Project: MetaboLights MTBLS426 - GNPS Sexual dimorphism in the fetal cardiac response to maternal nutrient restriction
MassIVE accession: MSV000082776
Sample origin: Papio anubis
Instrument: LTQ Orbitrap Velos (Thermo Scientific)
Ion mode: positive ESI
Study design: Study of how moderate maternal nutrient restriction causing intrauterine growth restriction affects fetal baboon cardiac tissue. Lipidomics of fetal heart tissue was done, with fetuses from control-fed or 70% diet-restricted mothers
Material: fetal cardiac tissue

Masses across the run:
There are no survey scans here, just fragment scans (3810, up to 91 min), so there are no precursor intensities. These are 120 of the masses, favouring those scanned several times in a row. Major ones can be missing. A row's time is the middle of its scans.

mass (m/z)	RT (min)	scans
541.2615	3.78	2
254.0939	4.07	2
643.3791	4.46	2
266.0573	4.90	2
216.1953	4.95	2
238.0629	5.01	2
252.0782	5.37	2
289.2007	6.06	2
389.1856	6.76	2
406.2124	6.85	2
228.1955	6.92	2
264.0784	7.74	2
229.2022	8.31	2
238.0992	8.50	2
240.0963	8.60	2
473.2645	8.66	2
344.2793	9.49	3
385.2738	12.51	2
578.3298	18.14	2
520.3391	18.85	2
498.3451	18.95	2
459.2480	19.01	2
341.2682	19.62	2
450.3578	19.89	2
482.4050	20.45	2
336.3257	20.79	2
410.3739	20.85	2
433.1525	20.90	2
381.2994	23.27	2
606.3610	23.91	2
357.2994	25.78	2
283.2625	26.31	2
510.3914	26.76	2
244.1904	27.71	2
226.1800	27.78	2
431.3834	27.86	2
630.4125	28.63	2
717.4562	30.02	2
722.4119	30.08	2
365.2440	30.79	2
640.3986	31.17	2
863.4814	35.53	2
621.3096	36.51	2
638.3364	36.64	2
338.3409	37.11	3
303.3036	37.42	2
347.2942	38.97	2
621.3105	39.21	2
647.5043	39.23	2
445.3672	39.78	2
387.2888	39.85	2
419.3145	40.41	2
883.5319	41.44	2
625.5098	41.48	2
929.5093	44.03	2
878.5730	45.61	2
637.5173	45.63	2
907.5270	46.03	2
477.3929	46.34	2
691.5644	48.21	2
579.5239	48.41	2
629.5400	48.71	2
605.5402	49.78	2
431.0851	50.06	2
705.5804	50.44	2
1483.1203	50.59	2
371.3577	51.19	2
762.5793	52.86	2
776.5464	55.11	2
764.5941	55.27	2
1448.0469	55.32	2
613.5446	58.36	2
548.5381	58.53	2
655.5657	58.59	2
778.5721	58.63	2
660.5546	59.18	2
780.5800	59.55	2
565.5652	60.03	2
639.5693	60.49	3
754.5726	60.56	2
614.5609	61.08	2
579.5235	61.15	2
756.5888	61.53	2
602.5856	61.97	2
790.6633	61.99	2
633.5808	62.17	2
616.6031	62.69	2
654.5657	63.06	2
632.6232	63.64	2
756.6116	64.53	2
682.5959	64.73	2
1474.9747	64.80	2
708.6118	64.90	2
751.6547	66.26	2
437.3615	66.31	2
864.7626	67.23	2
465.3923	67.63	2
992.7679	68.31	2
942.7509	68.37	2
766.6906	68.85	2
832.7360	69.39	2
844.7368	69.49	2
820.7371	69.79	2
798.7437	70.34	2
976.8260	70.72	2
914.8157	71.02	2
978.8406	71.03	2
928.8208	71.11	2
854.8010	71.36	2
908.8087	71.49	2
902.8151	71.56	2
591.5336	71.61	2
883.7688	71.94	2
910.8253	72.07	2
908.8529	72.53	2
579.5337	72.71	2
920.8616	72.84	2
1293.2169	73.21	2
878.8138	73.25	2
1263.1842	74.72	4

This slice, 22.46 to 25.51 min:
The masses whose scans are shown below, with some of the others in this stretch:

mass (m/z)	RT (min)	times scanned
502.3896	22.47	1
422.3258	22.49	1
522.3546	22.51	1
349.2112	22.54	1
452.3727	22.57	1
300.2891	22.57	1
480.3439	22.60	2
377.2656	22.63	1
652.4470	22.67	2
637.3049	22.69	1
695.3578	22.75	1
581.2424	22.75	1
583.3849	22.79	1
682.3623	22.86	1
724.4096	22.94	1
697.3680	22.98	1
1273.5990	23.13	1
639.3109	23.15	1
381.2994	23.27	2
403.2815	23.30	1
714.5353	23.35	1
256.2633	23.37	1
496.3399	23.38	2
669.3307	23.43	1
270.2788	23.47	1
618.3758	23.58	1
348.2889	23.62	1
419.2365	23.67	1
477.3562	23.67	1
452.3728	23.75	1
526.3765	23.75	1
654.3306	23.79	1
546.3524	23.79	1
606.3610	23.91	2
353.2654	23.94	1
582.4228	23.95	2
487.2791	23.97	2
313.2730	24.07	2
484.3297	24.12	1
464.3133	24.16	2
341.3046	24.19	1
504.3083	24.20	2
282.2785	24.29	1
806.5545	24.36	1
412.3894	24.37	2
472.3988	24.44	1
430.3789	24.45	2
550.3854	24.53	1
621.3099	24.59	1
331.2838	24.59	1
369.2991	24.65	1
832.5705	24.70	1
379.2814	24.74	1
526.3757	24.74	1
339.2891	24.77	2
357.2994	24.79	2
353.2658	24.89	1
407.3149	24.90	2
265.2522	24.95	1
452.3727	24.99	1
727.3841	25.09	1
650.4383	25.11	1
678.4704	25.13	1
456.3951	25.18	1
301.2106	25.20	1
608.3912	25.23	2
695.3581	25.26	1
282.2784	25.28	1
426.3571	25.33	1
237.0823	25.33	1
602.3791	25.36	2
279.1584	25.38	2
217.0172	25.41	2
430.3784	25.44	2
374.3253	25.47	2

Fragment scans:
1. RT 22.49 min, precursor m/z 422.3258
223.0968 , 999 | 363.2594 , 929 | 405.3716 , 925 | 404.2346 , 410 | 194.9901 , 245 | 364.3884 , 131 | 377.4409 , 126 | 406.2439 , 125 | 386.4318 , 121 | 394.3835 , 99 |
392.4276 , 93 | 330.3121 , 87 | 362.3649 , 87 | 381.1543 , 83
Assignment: Ion formula probably C25H44NO4+. Much of the strong signal is not assigned to this ion.

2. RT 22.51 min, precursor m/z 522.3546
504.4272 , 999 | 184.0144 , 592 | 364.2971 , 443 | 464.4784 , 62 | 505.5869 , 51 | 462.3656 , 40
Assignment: Ion formula probably C26H53NO7P+.

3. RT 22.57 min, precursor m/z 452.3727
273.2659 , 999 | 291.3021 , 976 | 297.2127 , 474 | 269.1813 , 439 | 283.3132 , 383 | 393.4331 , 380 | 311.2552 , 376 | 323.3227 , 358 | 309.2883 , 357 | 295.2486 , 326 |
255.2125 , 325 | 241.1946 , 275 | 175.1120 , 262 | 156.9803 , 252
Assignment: Ion formula probably C27H50NO4+.

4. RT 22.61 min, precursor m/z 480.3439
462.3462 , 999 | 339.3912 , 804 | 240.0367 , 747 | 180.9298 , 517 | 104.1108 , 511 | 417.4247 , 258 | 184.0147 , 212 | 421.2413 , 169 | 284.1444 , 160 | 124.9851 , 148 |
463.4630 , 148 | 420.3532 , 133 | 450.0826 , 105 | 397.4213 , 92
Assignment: Ion formula probably C24H51NO6P+. Much of the strong signal is not assigned to this ion.

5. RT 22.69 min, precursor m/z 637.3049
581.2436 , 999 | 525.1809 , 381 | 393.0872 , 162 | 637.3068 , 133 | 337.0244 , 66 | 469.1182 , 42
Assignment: Best formula C29H48O15 as [M+H]+; not identified further.
Fragment ions: 393.0872 C11H21O15+; 469.1182 C17H25O15+ (loss of C12H24); 525.1809 C21H33O15+ (loss of C8H16); 581.2436 C25H41O15+ (loss of C4H8); 637.3068 precursor

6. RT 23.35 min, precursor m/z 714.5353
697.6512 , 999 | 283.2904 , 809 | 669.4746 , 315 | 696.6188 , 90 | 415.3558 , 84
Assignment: Ion formula C36H76NO12+; adduct and structure open. This scan alone may not settle the call. Much of the strong signal is not assigned to this ion.

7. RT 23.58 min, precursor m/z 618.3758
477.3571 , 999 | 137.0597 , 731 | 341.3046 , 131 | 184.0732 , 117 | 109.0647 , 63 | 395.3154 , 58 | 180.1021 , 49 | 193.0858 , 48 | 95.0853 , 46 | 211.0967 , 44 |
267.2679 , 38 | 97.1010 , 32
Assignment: Ion formula C31H57NO9P+; adduct and structure open.
Fragment ions: 95.0853 C7H11+; 109.0647 C7H9O+; 137.0597 C8H9O2+; 180.1021 C10H14NO2+; 184.0732 C5H15NO4P+; 193.0858 C11H13O3+; 211.0967 C11H15O4+; 341.3046 C21H41O3+; 395.3154 C24H43O4+; 477.3571 C29H49O5+ (loss of C2H8NO4P)

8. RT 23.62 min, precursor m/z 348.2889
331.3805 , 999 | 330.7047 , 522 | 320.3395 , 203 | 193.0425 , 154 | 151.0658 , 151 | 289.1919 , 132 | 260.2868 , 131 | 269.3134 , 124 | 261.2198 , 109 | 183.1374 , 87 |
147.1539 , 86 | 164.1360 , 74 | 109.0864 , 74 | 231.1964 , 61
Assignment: Ion formula probably C22H38NO2+. Much of the strong signal is not assigned to this ion.

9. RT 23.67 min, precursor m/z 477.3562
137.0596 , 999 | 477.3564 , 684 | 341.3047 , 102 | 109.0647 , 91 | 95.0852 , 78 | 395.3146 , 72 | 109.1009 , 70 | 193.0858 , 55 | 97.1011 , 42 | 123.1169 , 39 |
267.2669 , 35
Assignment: Precursor ion composition C29H49O5+; no structure assigned.
Fragment ions: 95.0852 C7H11+; 97.1011 C7H13+; 109.0647 C7H9O+; 109.1009 C8H13+; 137.0596 C8H9O2+; 193.0858 C11H13O3+; 341.3047 C21H41O3+ (loss of C8H8O2); 395.3146 C24H43O4+ (loss of C5H6O); 477.3564 precursor

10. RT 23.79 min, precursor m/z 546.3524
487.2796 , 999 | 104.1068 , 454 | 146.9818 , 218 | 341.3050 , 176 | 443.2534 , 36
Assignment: LPC 18:0, C26H54NO7P, [M+Na]+ (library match).
Fragment ions: 104.1068 C5H14NO+; 146.9818 C2H5NaO4P+; 341.3050 C21H41O3+; 443.2534 C21H41NaO6P+ (loss of C5H13NO); 487.2796 C23H45NaO7P+ (loss of C3H9N)

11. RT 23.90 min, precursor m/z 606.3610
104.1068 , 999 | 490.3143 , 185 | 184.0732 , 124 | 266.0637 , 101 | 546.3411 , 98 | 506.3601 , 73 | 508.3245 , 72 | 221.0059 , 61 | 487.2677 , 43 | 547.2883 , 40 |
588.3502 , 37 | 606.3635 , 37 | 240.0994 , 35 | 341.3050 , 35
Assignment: Low-mass fragments fit 104.1068 C5H14NO+. Commonly read as 104.1068 (choline), though other structures fit. Formula candidates: C31H53NNaO9+ 0.32. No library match.

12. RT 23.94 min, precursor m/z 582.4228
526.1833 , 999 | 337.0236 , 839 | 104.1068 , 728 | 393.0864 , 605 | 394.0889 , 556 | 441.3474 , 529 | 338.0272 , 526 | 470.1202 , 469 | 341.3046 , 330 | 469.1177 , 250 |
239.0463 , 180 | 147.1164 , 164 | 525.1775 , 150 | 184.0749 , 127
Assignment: Low-mass fragments fit 147.1164 C11H15+, 104.1068 C5H14NO+. Commonly read as 104.1068 (choline), though other structures fit. No confident formula. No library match.

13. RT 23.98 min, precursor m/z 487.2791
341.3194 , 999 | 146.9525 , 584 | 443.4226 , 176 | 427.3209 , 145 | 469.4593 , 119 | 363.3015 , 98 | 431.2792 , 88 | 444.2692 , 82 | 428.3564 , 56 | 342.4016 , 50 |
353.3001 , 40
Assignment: Ion formula probably C23H45NaO7P+. This scan alone may not settle the call.

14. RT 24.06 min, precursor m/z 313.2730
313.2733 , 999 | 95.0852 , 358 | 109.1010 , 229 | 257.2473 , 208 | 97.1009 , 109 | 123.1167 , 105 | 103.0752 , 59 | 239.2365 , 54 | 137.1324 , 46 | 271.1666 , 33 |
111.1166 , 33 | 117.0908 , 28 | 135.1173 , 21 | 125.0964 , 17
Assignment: Likely the lipid MG 16:0 (C19H38O4, [M+H-H2O]+).
Fragment ions: 95.0852 C7H11+; 97.1009 C7H13+; 103.0752 C5H11O2+; 109.1010 C8H13+; 111.1166 C8H15+; 117.0908 C6H13O2+ (loss of C13H24O); 123.1167 C9H15+ (loss of C10H22O3); 125.0964 C8H13O+ (loss of C11H24O2); 135.1173 C10H15+; 137.1324 C10H17+ (loss of C9H20O3); 239.2365 C16H31O+ (loss of C3H6O2); 257.2473 C16H33O2+ (loss of C3H4O); 313.2733 precursor

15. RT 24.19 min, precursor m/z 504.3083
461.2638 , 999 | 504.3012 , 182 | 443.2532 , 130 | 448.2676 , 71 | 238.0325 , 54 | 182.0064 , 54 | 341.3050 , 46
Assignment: [M+Na]+ of LPE 18:0, C23H48NO7P.
Fragment ions: 341.3050 C21H41O3+ (loss of C2H7NNaO4P); 443.2532 C21H41NaO6P+ (loss of C2H7NO); 461.2638 C21H43NaO7P+ (loss of C2H5N); 504.3012 precursor

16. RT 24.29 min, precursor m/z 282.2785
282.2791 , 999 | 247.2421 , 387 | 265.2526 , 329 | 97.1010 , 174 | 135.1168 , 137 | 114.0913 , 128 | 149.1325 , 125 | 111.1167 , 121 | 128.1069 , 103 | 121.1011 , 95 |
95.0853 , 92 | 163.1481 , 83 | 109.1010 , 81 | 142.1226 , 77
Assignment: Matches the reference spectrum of FA 18:1 amide: C18H35NO, ion [M+H]+.
Fragment ions: 95.0853 C7H11+ (loss of C11H25NO); 97.1010 C7H13+ (loss of C11H23NO); 109.1010 C8H13+ (loss of C10H23NO); 111.1167 C8H15+ (loss of C10H21NO); 114.0913 C6H12NO+ (loss of C12H24); 121.1011 C9H13+; 128.1069 C7H14NO+ (loss of C11H22); 135.1168 C10H15+; 142.1226 C8H16NO+ (loss of C10H20); 149.1325 C11H17+; 247.2421 C18H31+ (loss of H2O + NH3); 265.2526 C18H33O+ (loss of NH3); 282.2791 precursor

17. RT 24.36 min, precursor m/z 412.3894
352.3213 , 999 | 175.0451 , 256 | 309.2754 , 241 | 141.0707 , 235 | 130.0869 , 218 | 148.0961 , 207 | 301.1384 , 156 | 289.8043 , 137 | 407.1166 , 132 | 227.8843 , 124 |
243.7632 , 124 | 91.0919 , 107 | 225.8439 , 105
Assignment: Low-mass fragments fit 148.0961 C6H14NO3+, 130.0869 C6H12NO2+. No confident formula. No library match.

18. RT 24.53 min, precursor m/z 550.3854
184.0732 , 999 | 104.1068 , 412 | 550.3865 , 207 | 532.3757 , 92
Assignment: Level 3: LPC 20:1 | C28H56NO7P | [M+H]+.
Fragment ions: 104.1068 C5H14NO+; 184.0732 C5H15NO4P+; 532.3757 C28H55NO6P+ (loss of H2O); 550.3865 precursor

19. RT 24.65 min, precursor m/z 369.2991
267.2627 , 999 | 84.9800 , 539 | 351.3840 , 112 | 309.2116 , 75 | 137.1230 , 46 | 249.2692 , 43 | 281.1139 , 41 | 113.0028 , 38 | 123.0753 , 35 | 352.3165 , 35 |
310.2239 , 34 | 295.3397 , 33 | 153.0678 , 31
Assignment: Ion formula probably C22H41O4+. Much of the strong signal is not assigned to this ion.

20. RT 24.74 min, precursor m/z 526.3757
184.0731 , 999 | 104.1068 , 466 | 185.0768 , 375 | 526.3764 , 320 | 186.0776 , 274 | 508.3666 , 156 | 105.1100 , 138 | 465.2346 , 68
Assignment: Ion formula probably C26H55NO7P+. What was isolated is the M+2 isotope of that ion.

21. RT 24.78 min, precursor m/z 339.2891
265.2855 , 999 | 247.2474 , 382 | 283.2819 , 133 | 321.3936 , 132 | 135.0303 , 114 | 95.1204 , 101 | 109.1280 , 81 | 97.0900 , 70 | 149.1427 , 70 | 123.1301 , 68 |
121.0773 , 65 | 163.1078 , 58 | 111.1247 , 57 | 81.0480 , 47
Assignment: Ion formula C21H39O3+; adduct and structure open. This scan alone may not settle the call. Much of the strong signal is not assigned to this ion.

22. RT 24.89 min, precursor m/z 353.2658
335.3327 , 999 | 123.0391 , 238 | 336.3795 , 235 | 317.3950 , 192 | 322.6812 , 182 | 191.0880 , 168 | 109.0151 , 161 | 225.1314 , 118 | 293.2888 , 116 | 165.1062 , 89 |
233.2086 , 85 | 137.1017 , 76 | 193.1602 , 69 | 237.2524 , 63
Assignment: No confident formula. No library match.

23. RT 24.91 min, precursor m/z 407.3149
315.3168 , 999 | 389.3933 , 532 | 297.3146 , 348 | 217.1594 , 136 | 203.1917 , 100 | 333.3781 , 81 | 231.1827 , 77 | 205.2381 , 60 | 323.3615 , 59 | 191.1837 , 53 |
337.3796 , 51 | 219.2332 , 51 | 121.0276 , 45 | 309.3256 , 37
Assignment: Ion formula C25H43O4+; adduct and structure open. This scan alone may not settle the call. Much of the strong signal is not assigned to this ion.

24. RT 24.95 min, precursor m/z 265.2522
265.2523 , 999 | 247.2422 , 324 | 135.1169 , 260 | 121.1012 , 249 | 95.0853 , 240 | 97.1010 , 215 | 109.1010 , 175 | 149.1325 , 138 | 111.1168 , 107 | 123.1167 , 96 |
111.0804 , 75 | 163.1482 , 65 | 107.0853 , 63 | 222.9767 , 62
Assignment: Ion formula C18H33O+; adduct and structure open.
Fragment ions: 95.0853 C7H11+ (loss of C11H22O); 97.1010 C7H13+ (loss of C11H20O); 107.0853 C8H11+ (loss of C10H22O); 109.1010 C8H13+ (loss of C10H20O); 111.0804 C7H11O+ (loss of C11H22); 111.1168 C8H15+ (loss of C10H18O); 121.1012 C9H13+ (loss of C9H20O); 123.1167 C9H15+ (loss of C9H18O); 135.1169 C10H15+ (loss of C8H18O); 149.1325 C11H17+ (loss of C7H16O); 163.1482 C12H19+ (loss of C6H14O); 247.2422 C18H31+ (loss of H2O); 265.2523 precursor

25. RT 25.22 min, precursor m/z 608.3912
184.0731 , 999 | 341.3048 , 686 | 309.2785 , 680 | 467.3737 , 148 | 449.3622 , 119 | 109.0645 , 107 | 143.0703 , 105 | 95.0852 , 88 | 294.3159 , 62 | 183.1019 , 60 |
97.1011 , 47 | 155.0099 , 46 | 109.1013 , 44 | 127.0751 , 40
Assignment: Ion formula probably C30H59NO9P+. Likely class: Glycerophospholipids.
Fragment ions: 95.0852 C7H11+; 97.1011 C7H13+; 109.0645 C7H9O+; 109.1013 C8H13+; 127.0751 C7H11O2+; 143.0703 C7H11O3+; 155.0099 C3H8O5P+; 183.1019 C10H15O3+; 184.0731 C5H15NO4P+; 294.3159 C20H40N+; 309.2785 C20H37O2+; 341.3048 C21H41O3+; 449.3622 C28H49O4+; 467.3737 C28H51O5+ (loss of C2H8NO4P)

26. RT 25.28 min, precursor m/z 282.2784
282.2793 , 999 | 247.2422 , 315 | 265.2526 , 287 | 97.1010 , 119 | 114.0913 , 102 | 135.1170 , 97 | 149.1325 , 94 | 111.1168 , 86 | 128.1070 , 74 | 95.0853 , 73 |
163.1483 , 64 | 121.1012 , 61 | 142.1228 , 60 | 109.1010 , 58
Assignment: A weak lead: FA 18:1 amide, C18H35NO, [M+H]+.
Fragment ions: 95.0853 C7H11+ (loss of C11H25NO); 97.1010 C7H13+ (loss of C11H23NO); 109.1010 C8H13+ (loss of C10H23NO); 111.1168 C8H15+ (loss of C10H21NO); 114.0913 C6H12NO+ (loss of C12H24); 121.1012 C9H13+; 128.1070 C7H14NO+ (loss of C11H22); 135.1170 C10H15+; 142.1228 C8H16NO+ (loss of C10H20); 149.1325 C11H17+; 247.2422 C18H31+ (loss of H2O + NH3); 265.2526 C18H33O+ (loss of NH3); 282.2793 precursor

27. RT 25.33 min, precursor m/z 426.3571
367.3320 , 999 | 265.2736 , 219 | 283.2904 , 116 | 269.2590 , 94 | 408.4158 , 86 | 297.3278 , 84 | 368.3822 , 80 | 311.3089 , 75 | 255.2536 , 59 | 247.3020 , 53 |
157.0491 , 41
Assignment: Ion formula probably C25H48NO4+. This scan alone may not settle the call. Much of the strong signal is not assigned to this ion.

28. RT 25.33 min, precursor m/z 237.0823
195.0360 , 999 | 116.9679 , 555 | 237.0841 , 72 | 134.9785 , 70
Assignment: Reads as inorganic or metal-containing ion.

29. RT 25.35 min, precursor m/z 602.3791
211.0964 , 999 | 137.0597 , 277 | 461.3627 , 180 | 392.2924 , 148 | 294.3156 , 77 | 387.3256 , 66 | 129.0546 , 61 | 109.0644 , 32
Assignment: Likely the lipid PE 26:3 (C31H56NO8P, [M+H]+).
Fragment ions: 129.0546 C6H9O3+; 137.0597 C8H9O2+; 211.0964 C11H15O4+; 294.3156 C20H40N+; 387.3256 C26H43O2+; 392.2924 C20H43NO4P+; 461.3627 C29H49O4+ (loss of C2H8NO4P)

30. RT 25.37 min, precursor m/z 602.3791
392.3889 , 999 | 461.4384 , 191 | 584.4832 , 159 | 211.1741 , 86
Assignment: Likely the lipid PE 26:3 (C31H56NO8P, [M+H]+). This scan alone may not settle the call.
Fragment ions: 392.3889 C26H50NO+

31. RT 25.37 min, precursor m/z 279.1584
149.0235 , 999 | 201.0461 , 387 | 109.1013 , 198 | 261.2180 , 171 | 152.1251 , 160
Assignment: C16H23O4+; most likely C16H22O4 as [M+H]+. No structure assigned.
Fragment ions: 109.1013 C8H13+ (loss of C8H10O4); 149.0235 C8H5O3+ (loss of C8H18O)

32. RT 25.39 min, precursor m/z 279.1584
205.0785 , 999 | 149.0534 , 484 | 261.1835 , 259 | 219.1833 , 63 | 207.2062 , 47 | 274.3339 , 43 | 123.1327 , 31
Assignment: Ion formula C16H23O4+; adduct and structure open. This scan alone may not settle the call. Much of the strong signal is not assigned to this ion.

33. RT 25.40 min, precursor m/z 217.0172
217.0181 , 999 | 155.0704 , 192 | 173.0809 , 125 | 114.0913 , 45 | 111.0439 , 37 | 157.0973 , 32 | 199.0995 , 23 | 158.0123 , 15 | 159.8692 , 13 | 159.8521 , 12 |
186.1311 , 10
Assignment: No confident formula. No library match.

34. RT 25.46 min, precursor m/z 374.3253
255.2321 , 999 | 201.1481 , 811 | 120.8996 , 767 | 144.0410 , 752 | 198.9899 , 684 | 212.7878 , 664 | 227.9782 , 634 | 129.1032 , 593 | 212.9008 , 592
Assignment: Ion formula C21H44NO4+; adduct and structure open.

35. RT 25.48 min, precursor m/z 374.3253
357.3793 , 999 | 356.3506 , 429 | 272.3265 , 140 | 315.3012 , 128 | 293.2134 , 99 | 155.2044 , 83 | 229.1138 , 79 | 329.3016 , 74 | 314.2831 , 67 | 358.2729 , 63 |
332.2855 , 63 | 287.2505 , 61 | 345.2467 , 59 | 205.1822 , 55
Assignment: Ion formula C21H44NO4+; adduct and structure open. This scan alone may not settle the call. Much of the strong signal is not assigned to this ion.

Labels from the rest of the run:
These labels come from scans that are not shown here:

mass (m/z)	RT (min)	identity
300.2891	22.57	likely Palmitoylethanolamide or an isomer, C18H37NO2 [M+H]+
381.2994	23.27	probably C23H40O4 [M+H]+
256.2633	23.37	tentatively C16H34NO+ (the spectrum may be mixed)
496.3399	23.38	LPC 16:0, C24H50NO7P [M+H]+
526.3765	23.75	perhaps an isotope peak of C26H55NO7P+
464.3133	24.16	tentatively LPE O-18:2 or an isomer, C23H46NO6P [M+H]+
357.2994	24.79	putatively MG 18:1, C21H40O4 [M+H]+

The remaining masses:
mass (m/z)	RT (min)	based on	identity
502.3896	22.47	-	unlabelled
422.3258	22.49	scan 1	tentatively C25H44NO4+ (the spectrum may be mixed)
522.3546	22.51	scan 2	tentatively C26H53NO7P+
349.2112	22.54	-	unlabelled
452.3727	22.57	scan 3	tentatively C27H50NO4+
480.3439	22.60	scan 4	tentatively C24H51NO6P+ (the spectrum may be mixed)
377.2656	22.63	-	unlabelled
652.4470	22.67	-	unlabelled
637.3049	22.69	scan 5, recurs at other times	probably C29H48O15 [M+H]+ (perhaps background, or a peak's tail)
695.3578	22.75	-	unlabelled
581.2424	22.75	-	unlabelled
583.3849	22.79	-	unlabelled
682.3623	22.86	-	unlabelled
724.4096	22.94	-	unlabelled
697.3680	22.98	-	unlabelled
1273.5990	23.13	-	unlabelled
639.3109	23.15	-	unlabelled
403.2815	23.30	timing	probably [M+Na]+ of the molecule that gives 381.2994 (C23H40O4)
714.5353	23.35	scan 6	probably C36H76NO12+ (the spectrum may be mixed)
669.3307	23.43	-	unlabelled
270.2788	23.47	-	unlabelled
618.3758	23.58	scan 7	C31H57NO9P+
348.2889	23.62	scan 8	tentatively C22H38NO2+ (the spectrum may be mixed)
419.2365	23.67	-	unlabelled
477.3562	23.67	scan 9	C29H49O5+
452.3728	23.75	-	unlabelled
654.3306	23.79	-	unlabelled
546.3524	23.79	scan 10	putatively LPC 18:0, C26H54NO7P [M+Na]+
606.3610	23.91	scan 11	unlabelled
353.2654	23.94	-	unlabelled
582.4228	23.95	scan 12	unlabelled
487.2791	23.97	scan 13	tentatively C23H45NaO7P+
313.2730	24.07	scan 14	likely MG 16:0, C19H38O4 [M+H-H2O]+
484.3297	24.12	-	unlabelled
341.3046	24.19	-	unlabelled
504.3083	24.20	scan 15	LPE 18:0, C23H48NO7P [M+Na]+
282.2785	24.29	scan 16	putatively FA 18:1 amide, C18H35NO [M+H]+, usually a lab contaminant
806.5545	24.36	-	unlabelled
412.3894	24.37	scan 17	unlabelled
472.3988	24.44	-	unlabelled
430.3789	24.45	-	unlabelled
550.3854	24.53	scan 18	LPC 20:1, C28H56NO7P [M+H]+
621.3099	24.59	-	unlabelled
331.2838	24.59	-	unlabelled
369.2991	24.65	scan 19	tentatively C22H41O4+ (the spectrum may be mixed)
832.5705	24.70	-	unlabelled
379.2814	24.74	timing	probably [M+Na]+ of the molecule that gives 357.2994 (putatively MG 18:1)
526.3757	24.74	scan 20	perhaps an isotope peak of C26H55NO7P+
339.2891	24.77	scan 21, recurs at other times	probably C21H39O3+ (the spectrum may be mixed) (perhaps background, or a peak's tail)
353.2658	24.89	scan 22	unlabelled
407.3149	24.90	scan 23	probably C25H43O4+ (the spectrum may be mixed)
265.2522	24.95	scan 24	C18H33O+
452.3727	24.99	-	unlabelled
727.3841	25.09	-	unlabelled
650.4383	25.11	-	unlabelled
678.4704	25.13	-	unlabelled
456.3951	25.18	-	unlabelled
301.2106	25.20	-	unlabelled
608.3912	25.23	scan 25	tentatively C30H59NO9P+
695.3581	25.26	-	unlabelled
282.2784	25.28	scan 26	tentatively FA 18:1 amide, C18H35NO [M+H]+, usually a lab contaminant
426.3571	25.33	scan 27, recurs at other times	tentatively C25H48NO4+ (the spectrum may be mixed) (perhaps background, or a peak's tail)
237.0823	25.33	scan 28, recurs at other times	probably an inorganic or metal-containing ion (perhaps background, or a peak's tail)
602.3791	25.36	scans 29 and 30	likely PE 26:3, C31H56NO8P [M+H]+
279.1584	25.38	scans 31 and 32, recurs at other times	probably C16H22O4 [M+H]+ (perhaps background, or a peak's tail)
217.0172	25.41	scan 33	unlabelled
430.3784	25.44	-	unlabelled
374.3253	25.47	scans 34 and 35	probably C21H44NO4+

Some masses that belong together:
- At 23.27 min, 2 masses probably come from one molecule, C23H40O4: 381.2994 [M+H]+ and 403.2815 [M+Na]+.
- At 24.79 min, 2 masses probably come from one molecule, putatively MG 18:1 (C21H40O4): 357.2994 [M+H]+ and 379.2814 [M+Na]+.